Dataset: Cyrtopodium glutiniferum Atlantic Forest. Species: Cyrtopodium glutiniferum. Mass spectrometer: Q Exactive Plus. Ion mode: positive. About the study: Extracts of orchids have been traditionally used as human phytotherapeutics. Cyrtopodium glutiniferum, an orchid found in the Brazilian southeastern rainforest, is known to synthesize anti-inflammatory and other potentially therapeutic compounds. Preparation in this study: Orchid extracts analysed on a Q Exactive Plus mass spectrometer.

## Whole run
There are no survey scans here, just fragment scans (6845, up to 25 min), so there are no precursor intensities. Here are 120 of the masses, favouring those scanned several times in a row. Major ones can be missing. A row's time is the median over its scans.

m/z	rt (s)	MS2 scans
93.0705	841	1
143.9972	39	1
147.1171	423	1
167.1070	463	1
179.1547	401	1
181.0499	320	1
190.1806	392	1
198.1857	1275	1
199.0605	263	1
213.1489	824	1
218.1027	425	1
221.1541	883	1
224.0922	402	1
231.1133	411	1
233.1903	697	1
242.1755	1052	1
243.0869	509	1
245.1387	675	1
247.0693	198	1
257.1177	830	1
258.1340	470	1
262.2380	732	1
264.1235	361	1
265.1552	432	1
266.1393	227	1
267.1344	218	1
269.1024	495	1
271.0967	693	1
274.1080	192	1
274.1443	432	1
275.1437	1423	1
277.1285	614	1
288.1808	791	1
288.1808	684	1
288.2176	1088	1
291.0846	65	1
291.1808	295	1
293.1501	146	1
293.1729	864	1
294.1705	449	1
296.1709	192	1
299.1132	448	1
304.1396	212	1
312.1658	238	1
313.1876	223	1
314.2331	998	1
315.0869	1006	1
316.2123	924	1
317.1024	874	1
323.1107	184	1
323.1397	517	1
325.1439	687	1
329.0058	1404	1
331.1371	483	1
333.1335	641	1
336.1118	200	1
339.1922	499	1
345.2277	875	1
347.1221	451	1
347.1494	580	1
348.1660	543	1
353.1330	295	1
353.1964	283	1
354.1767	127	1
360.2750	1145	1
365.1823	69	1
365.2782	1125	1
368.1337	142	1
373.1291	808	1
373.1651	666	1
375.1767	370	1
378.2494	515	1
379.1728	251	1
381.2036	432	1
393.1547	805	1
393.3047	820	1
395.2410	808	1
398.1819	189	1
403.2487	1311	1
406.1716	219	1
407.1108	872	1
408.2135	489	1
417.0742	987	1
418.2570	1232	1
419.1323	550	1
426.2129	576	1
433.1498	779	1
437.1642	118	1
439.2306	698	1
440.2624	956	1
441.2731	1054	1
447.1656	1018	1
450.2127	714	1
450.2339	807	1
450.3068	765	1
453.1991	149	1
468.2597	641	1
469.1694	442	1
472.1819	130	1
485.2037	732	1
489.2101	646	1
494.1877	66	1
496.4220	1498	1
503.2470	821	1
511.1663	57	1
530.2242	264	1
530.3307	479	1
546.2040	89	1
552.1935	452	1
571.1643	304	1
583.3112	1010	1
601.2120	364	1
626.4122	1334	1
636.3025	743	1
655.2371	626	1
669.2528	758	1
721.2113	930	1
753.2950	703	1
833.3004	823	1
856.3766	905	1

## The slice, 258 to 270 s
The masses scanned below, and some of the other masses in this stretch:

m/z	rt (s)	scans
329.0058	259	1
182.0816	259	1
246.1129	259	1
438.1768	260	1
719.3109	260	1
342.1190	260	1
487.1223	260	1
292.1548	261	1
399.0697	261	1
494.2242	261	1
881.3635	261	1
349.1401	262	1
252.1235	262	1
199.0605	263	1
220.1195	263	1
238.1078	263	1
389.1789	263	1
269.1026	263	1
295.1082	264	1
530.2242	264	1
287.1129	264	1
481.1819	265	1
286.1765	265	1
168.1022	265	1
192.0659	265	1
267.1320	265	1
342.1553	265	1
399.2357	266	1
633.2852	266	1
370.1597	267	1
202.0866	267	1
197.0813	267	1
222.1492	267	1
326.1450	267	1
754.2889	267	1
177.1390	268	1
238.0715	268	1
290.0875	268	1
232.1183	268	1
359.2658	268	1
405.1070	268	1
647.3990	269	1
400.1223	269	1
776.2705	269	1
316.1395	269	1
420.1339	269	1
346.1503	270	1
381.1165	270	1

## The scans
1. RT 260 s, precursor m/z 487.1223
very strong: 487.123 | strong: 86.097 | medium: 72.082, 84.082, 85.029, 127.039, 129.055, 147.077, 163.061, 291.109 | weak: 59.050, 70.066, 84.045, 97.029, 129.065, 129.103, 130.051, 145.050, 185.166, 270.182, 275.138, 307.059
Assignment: Mass differences fit C6H12O6 to 307.059. Low-mass fragments fit 147.077 C5H11N2O3+, 145.050 C6H9O4+, 130.051 C5H8NO3+, 129.103 C6H13N2O+, 129.055 C6H9O3+, 127.039 C6H7O3+, 97.029 C5H5O2+, 86.097 C5H12N+, 85.029 C4H5O2+, 84.082 C5H10N+, 84.045 C4H6NO+, 70.066 C4H8N+. Possible markers: 86.097 (leucine or isoleucine immonium), 84.082 (lysine or pipecolate immonium), 70.066 (proline immonium). Formula: undetermined. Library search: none.

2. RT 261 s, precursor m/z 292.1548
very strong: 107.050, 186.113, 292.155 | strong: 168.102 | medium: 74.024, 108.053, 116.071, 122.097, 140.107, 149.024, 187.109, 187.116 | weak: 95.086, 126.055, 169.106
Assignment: Composition C16H22NO4+; not identified further. Likely class: Carboxylic acids and derivatives.
Peaks:
- m/z 292.155 C16H22NO4+ (precursor)
- m/z 186.113 C9H16NO3+
- m/z 168.102 C9H14NO2+
- m/z 149.024 C8H5O3+
- m/z 140.107 C8H14NO+
- m/z 122.097 C8H12N+
- m/z 116.071 C5H10NO2+
- m/z 107.050 C7H7O+
- m/z 74.024 C2H4NO2+

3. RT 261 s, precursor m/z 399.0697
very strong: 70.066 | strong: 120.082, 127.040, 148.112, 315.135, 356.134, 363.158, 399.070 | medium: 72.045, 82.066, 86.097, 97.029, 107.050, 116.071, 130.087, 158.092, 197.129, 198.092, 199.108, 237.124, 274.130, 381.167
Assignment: Low-mass fragments fit 148.112 C10H14N+, 127.040 C6H7O3+, 120.082 C8H10N+, 116.071 C5H10NO2+, 107.050 C7H7O+, 97.029 C5H5O2+, 86.097 C5H12N+, 72.045 C3H6NO+, 70.066 C4H8N+. Possible markers: 120.082 (phenylalanine immonium), 70.066 (proline immonium). Formula: undetermined. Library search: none.

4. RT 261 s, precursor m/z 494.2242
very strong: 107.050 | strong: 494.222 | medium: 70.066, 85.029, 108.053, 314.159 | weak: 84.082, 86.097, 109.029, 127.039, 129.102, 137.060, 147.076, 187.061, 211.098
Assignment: Ion formula probably C21H36NO12+.
Peaks:
- m/z 494.222 C21H36NO12+ (precursor)
- m/z 107.050 C7H7O+
- m/z 85.029 C4H5O2+

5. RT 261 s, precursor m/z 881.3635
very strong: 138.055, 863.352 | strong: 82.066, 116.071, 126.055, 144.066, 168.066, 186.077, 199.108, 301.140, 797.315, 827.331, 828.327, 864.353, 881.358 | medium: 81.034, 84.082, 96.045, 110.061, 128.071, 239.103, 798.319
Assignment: Low-mass fragments fit 168.066 C8H10NO3+, 144.066 C6H10NO3+, 138.055 C7H8NO2+, 128.071 C6H10NO2+, 126.055 C6H8NO2+, 116.071 C5H10NO2+, 110.061 C6H8NO+, 96.045 C5H6NO+, 84.082 C5H10N+, 82.066 C5H8N+, 81.034 C5H5O+. Formula: undetermined. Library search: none.

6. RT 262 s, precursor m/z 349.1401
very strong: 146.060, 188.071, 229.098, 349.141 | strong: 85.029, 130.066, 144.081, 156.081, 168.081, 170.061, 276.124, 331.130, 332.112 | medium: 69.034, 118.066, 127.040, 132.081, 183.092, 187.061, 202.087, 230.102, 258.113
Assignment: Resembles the [M+H]+ spectrum of 1-beta-D-Glucopyranosyl-L-tryptophan (NC(Cc1cn(C2OC(CO)C(O)C(O)C2O)c2ccccc12)C(=O)O, m/z 367.1500); the precursor differs by -H2O. Ion formula C17H21N2O6+. Treat the relationship as a lead only.
Peaks:
- m/z 349.141 C17H21N2O6+ (precursor)
- m/z 276.124 C15H18NO4+
- m/z 258.113 C15H16NO3+
- m/z 229.098 C13H13N2O2+
- m/z 202.087 C12H12NO2+
- m/z 188.071 C11H10NO2+
- m/z 183.092 C12H11N2+
- m/z 170.061 C11H8NO+
- m/z 168.081 C12H10N+
- m/z 156.081 C11H10N+
- m/z 146.060 C9H8NO+
- m/z 144.081 C10H10N+
- m/z 132.081 C9H10N+
- m/z 130.066 C9H8N+
- m/z 118.066 C8H8N+
- m/z 85.029 C4H5O2+

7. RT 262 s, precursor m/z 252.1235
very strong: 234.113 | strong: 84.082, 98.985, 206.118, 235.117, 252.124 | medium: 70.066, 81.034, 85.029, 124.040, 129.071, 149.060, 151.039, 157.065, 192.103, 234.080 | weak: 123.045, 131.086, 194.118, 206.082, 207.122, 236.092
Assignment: C13H18NO4+; most likely C13H17NO4 as [M+H]+. No structure assigned.
Peaks:
- m/z 252.124 C13H18NO4+ (precursor)
- m/z 234.113 C13H16NO3+
- m/z 206.118 C12H16NO2+
- m/z 192.103 C11H14NO2+
- m/z 157.065 C11H9O+
- m/z 151.039 C8H7O3+
- m/z 149.060 C9H9O2+
- m/z 129.071 C10H9+
- m/z 124.040 C6H6NO2+
- m/z 85.029 C4H5O2+
- m/z 84.082 C5H10N+
- m/z 81.034 C5H5O+
- m/z 70.066 C4H8N+

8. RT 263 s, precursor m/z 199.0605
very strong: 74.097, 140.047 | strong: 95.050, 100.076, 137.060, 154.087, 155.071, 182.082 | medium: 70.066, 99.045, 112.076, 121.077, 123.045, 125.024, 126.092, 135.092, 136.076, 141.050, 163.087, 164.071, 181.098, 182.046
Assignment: C9H11O5+; most likely C9H10O5 as [M+H]+. No structure assigned. Likely class: Benzene and substituted derivatives.
Peaks:
- m/z 155.071 C8H11O3+
- m/z 140.047 C7H8O3+•
- m/z 137.060 C8H9O2+
- m/z 125.024 C6H5O3+
- m/z 123.045 C7H7O2+
- m/z 99.045 C5H7O2+
- m/z 95.050 C6H7O+
Chance of each structure for C9H10O5 [M+H]+:
- Syringic acid, COc1cc(C(=O)O)cc(OC)c1O (14%)
- 3-Hydroxy-4,5-dimethoxybenzoic acid, COc1cc(C(=O)O)cc(O)c1OC (8%)
- none of these (78%)

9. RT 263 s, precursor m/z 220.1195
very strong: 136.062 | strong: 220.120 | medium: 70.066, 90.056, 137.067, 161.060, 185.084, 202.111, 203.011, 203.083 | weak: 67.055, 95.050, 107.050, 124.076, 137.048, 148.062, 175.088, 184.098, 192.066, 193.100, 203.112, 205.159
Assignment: [M+H]+ of C10H13N5O: Zeatin, CC(=CCNc1nc[nH]c2ncnc1-2)CO, or an isomer much like it. Likely class: Imidazopyrimidines.
Peaks:
- m/z 220.120 C10H14N5O+ (precursor)
- m/z 185.084 C10H9N4+
- m/z 136.062 C5H6N5+
- m/z 70.066 C4H8N+
Chance of each structure for C10H13N5O [M+H]+:
- Zeatin, CC(=CCNc1nc[nH]c2ncnc1-2)CO (12%)
- none of these (88%)

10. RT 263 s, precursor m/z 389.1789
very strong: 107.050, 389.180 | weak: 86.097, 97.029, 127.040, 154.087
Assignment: Low-mass fragments fit 107.050 C7H7O+. Formula: undetermined. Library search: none.

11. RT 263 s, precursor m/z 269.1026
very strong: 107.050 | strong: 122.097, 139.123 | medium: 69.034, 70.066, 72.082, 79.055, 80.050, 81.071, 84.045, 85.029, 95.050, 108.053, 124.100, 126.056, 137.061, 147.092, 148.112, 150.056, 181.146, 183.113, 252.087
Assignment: Mass differences fit C6H10O5 to 107.050. Low-mass fragments fit 137.061 C8H9O2+, 126.056 C6H8NO2+, 122.097 C8H12N+, 107.050 C7H7O+, 95.050 C6H7O+, 85.029 C4H5O2+, 79.055 C6H7+, 72.082 C4H10N+, 70.066 C4H8N+. Formula: undetermined. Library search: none.

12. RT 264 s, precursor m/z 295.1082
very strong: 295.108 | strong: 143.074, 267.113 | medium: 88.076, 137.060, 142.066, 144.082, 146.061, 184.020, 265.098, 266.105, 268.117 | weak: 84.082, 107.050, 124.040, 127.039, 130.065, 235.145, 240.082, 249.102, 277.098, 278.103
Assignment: C17H15N2O3+; most likely C17H14N2O3 as [M+H]+. No structure assigned.
Peaks:
- m/z 295.108 C17H15N2O3+ (precursor)
- m/z 277.098 C17H13N2O2+
- m/z 267.113 C16H15N2O2+
- m/z 265.098 C16H13N2O2+
- m/z 146.061 C9H8NO+
- m/z 144.082 C10H10N+
- m/z 143.074 C10H9N+•
- m/z 142.066 C10H8N+
- m/z 137.060 C8H9O2+
- m/z 130.065 C9H8N+
- m/z 127.039 C6H7O3+
- m/z 124.040 C6H6NO2+
- m/z 107.050 C7H7O+

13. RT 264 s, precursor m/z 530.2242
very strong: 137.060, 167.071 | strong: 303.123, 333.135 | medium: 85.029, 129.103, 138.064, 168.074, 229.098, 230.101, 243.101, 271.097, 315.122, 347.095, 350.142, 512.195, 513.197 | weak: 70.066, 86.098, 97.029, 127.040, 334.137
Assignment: C24H36NO12+; most likely C24H32O12 as [M+NH4]+. No structure assigned.
Peaks:
- m/z 333.135 C18H21O6+
- m/z 303.123 C17H19O5+
- m/z 271.097 C16H15O4+
- m/z 167.071 C9H11O3+
- m/z 137.060 C8H9O2+
- m/z 85.029 C4H5O2+

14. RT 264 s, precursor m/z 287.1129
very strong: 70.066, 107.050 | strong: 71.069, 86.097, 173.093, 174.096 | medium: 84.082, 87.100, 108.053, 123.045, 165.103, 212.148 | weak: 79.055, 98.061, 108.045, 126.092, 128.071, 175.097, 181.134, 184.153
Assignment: Mass differences fit C6H12O6 to 107.050. Low-mass fragments fit 123.045 C7H7O2+, 107.050 C7H7O+, 86.097 C5H12N+, 84.082 C5H10N+, 70.066 C4H8N+. Possible markers: 86.097 (leucine or isoleucine immonium), 70.066 (proline immonium). Formula: undetermined. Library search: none.

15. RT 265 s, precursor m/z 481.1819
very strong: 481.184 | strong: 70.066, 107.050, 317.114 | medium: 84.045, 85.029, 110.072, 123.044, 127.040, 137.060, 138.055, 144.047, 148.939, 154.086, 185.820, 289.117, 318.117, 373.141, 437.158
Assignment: Low-mass fragments fit 138.055 C7H8NO2+, 137.060 C8H9O2+, 127.040 C6H7O3+, 123.044 C7H7O2+, 110.072 C5H8N3+, 107.050 C7H7O+, 85.029 C4H5O2+, 84.045 C4H6NO+, 70.066 C4H8N+. Possible markers: 110.072 (histidine immonium), 70.066 (proline immonium). Formula: undetermined. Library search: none.

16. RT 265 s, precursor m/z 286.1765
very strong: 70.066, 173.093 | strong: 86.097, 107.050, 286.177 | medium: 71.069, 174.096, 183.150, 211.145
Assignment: Tentatively Ile-Pro-Gly, CCC(C)C(N)C(=O)N1CCCC1C(=O)NCC(=O)O or a related isomer (C13H23N3O4, [M+H]+). Likely class: Carboxylic acids and derivatives.
Peaks:
- m/z 286.177 C13H24N3O4+ (precursor)
- m/z 211.145 C11H19N2O2+
- m/z 183.150 C10H19N2O+
- m/z 173.093 C7H13N2O3+
- m/z 107.050 C7H7O+
- m/z 86.097 C5H12N+
- m/z 70.066 C4H8N+

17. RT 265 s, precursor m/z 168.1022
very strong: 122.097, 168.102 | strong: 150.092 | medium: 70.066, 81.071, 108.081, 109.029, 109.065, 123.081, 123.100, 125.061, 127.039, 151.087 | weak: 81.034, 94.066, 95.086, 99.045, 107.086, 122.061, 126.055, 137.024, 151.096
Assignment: Composition C9H14NO2+; not identified further.
Peaks:
- m/z 168.102 C9H14NO2+ (precursor)
- m/z 150.092 C9H12NO+
- m/z 126.055 C6H8NO2+
- m/z 125.061 C7H9O2+
- m/z 123.081 C8H11O+
- m/z 122.097 C8H12N+
- m/z 122.061 C7H8NO+
- m/z 109.065 C7H9O+
- m/z 109.029 C6H5O2+
- m/z 108.081 C7H10N+
- m/z 107.086 C8H11+
- m/z 99.045 C5H7O2+
- m/z 95.086 C7H11+
- m/z 94.066 C6H8N+
- m/z 81.071 C6H9+
- m/z 81.034 C5H5O+
- m/z 70.066 C4H8N+

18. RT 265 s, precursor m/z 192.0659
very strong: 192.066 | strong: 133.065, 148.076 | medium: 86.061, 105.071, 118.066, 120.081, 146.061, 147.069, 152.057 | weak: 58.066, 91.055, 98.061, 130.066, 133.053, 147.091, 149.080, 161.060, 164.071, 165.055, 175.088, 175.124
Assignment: Composition C10H10NO3+; not identified further. May be an in-source fragment.
Peaks:
- m/z 192.066 C10H10NO3+ (precursor)
- m/z 165.055 C9H9O3+
- m/z 164.071 C9H10NO2+
- m/z 148.076 C9H10NO+
- m/z 147.069 C9H9NO+•
- m/z 146.061 C9H8NO+
- m/z 133.065 C9H9O+
- m/z 130.066 C9H8N+
- m/z 120.081 C8H10N+
- m/z 118.066 C8H8N+
- m/z 105.071 C8H9+
- m/z 91.055 C7H7+

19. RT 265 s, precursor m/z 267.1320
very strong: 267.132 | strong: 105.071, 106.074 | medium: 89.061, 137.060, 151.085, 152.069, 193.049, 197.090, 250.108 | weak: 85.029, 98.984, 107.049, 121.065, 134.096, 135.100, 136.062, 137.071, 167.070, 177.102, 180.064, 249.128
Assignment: C11H20N2NaO4+; most likely C11H20N2O4 as [M+Na]+. No structure assigned. Likely class: Carboxylic acids and derivatives.
Peaks:
- m/z 267.132 C11H20N2NaO4+ (precursor)
- m/z 197.090 C7H14N2NaO3+
- m/z 193.049 C8H10NaO4+
- m/z 180.064 C7H11NNaO3+
- m/z 167.070 C9H11O3+
- m/z 152.069 C6H11NNaO2+
- m/z 151.085 C6H12N2NaO+
- m/z 137.071 C7H9N2O+
- m/z 137.060 C8H9O2+
- m/z 136.062 C4H10NO4+
- m/z 134.096 C9H12N+
- m/z 121.065 C8H9O+
- m/z 107.049 C7H7O+
- m/z 105.071 C8H9+
- m/z 89.061 C4H9O2+
- m/z 85.029 C4H5O2+

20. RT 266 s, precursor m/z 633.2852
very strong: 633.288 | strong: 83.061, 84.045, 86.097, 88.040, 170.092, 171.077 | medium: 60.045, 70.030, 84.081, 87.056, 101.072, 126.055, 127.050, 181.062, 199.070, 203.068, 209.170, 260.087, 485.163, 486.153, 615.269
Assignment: C24H41N8O12+; most likely C24H40N8O12 as [M+H]+. No structure assigned.
Peaks:
- m/z 633.288 C24H41N8O12+ (precursor)
- m/z 486.153 C21H22N6O8+•
- m/z 203.068 C7H11N2O5+
- m/z 181.062 C8H9N2O3+
- m/z 171.077 C7H11N2O3+
- m/z 127.050 C5H7N2O2+
- m/z 126.055 C6H8NO2+
- m/z 101.072 C4H9N2O+
- m/z 88.040 C3H6NO2+
- m/z 87.056 C3H7N2O+
- m/z 86.097 C5H12N+
- m/z 84.081 C5H10N+
- m/z 84.045 C4H6NO+
- m/z 83.061 C4H7N2+
- m/z 70.030 C3H4NO+
- m/z 60.045 C2H6NO+

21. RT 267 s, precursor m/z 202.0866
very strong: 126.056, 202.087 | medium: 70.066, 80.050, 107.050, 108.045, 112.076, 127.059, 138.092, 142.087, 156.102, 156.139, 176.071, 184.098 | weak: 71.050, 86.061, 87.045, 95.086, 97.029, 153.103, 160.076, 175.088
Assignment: Composition C12H12NO2+; not identified further.
Peaks:
- m/z 202.087 C12H12NO2+ (precursor)
- m/z 176.071 C10H10NO2+
- m/z 126.056 C6H8NO2+
- m/z 108.045 C6H6NO+
- m/z 107.050 C7H7O+
- m/z 86.061 C4H8NO+
- m/z 80.050 C5H6N+
- m/z 70.066 C4H8N+

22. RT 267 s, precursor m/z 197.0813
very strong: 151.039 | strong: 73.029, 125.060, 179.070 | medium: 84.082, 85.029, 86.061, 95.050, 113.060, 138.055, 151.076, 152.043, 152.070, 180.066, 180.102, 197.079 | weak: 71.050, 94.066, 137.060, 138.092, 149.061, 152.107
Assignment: C10H13O4+; most likely C10H12O4 as [M+H]+. No structure assigned. Likely class: Organooxygen compounds.
Peaks:
- m/z 179.070 C10H11O3+
- m/z 151.076 C9H11O2+
- m/z 151.039 C8H7O3+
- m/z 125.060 C7H9O2+
- m/z 113.060 C6H9O2+
- m/z 95.050 C6H7O+
- m/z 85.029 C4H5O2+
- m/z 73.029 C3H5O2+

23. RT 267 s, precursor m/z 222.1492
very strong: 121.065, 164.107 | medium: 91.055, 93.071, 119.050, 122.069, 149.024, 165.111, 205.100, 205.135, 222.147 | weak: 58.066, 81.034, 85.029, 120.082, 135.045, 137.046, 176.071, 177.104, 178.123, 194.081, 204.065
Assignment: Composition C13H20NO2+; not identified further. Likely class: Phenols.
Peaks:
- m/z 222.147 C13H20NO2+ (precursor)
- m/z 164.107 C10H14NO+
- m/z 121.065 C8H9O+
- m/z 119.050 C8H7O+
- m/z 93.071 C7H9+
- m/z 91.055 C7H7+

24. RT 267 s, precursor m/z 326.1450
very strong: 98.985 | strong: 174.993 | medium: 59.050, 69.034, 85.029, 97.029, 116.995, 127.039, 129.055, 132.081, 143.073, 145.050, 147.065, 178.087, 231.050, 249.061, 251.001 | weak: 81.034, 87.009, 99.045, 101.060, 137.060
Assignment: C12H24NO9+; most likely C12H20O9 as [M+NH4]+. No structure assigned. Much of the strong signal is not assigned to this ion.

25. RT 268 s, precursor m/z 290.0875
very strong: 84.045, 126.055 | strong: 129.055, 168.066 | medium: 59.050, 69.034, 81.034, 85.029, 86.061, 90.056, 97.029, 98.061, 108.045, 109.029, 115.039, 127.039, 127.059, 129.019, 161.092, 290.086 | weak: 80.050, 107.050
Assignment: Ion formula probably C11H16NO8+.
Peaks:
- m/z 290.086 C11H16NO8+ (precursor)
- m/z 168.066 C8H10NO3+
- m/z 129.055 C6H9O3+
- m/z 129.019 C5H5O4+
- m/z 127.039 C6H7O3+
- m/z 126.055 C6H8NO2+
- m/z 115.039 C5H7O3+
- m/z 109.029 C6H5O2+
- m/z 108.045 C6H6NO+
- m/z 98.061 C5H8NO+
- m/z 97.029 C5H5O2+
- m/z 90.056 C3H8NO2+
- m/z 86.061 C4H8NO+
- m/z 85.029 C4H5O2+
- m/z 84.045 C4H6NO+
- m/z 81.034 C5H5O+
- m/z 69.034 C4H5O+
- m/z 59.050 C3H7O+

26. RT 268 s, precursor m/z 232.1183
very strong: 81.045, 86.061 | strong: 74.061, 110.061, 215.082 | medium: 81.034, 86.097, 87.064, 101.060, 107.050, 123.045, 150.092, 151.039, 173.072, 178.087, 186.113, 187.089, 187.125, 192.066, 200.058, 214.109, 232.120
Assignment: C10H18NO5+; most likely C10H17NO5 as [M+H]+. No structure assigned.
Peaks:
- m/z 232.120 C10H18NO5+ (precursor)
- m/z 214.109 C10H16NO4+
- m/z 186.113 C9H16NO3+
- m/z 178.087 C10H12NO2+
- m/z 151.039 C8H7O3+
- m/z 150.092 C9H12NO+
- m/z 123.045 C7H7O2+
- m/z 110.061 C6H8NO+
- m/z 107.050 C7H7O+
- m/z 101.060 C5H9O2+
- m/z 86.097 C5H12N+
- m/z 86.061 C4H8NO+
- m/z 81.034 C5H5O+
- m/z 74.061 C3H8NO+

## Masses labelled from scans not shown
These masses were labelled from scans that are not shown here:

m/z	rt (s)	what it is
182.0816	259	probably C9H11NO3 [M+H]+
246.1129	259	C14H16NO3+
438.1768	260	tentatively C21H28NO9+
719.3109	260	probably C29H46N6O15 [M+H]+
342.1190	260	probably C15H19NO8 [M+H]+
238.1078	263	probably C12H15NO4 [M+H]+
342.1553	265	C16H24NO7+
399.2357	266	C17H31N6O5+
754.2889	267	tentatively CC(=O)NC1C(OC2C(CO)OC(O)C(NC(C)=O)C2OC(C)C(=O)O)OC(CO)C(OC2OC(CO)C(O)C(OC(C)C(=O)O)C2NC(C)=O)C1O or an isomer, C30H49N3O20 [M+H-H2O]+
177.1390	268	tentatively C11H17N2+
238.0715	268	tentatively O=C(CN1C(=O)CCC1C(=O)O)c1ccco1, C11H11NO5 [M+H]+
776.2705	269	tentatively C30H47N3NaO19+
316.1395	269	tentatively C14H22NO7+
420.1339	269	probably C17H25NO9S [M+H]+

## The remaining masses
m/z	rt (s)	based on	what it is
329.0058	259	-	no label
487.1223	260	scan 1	no label
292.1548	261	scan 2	C16H22NO4+
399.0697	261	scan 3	no label
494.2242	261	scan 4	tentatively C21H36NO12+
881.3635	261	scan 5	no label
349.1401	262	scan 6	C17H21N2O6+
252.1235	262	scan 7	probably C13H17NO4 [M+H]+
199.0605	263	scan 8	probably C9H10O5 [M+H]+
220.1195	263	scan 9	Zeatin or an isomer, C10H13N5O [M+H]+
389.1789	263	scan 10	no label
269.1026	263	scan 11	no label
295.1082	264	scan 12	probably C17H14N2O3 [M+H]+
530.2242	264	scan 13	probably C24H32O12 [M+NH4]+
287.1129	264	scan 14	no label
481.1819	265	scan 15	no label
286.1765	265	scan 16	tentatively Ile-Pro-Gly or an isomer, C13H23N3O4 [M+H]+
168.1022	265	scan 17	C9H14NO2+
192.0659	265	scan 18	C10H10NO3+
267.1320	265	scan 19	probably C11H20N2O4 [M+Na]+
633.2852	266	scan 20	probably C24H40N8O12 [M+H]+
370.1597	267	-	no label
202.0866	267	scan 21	C12H12NO2+
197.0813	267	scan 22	probably C10H12O4 [M+H]+
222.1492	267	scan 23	C13H20NO2+
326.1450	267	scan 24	probably C12H20O9 [M+NH4]+ (the spectrum may be mixed)
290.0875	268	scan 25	tentatively C11H16NO8+
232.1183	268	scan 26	probably C10H17NO5 [M+H]+
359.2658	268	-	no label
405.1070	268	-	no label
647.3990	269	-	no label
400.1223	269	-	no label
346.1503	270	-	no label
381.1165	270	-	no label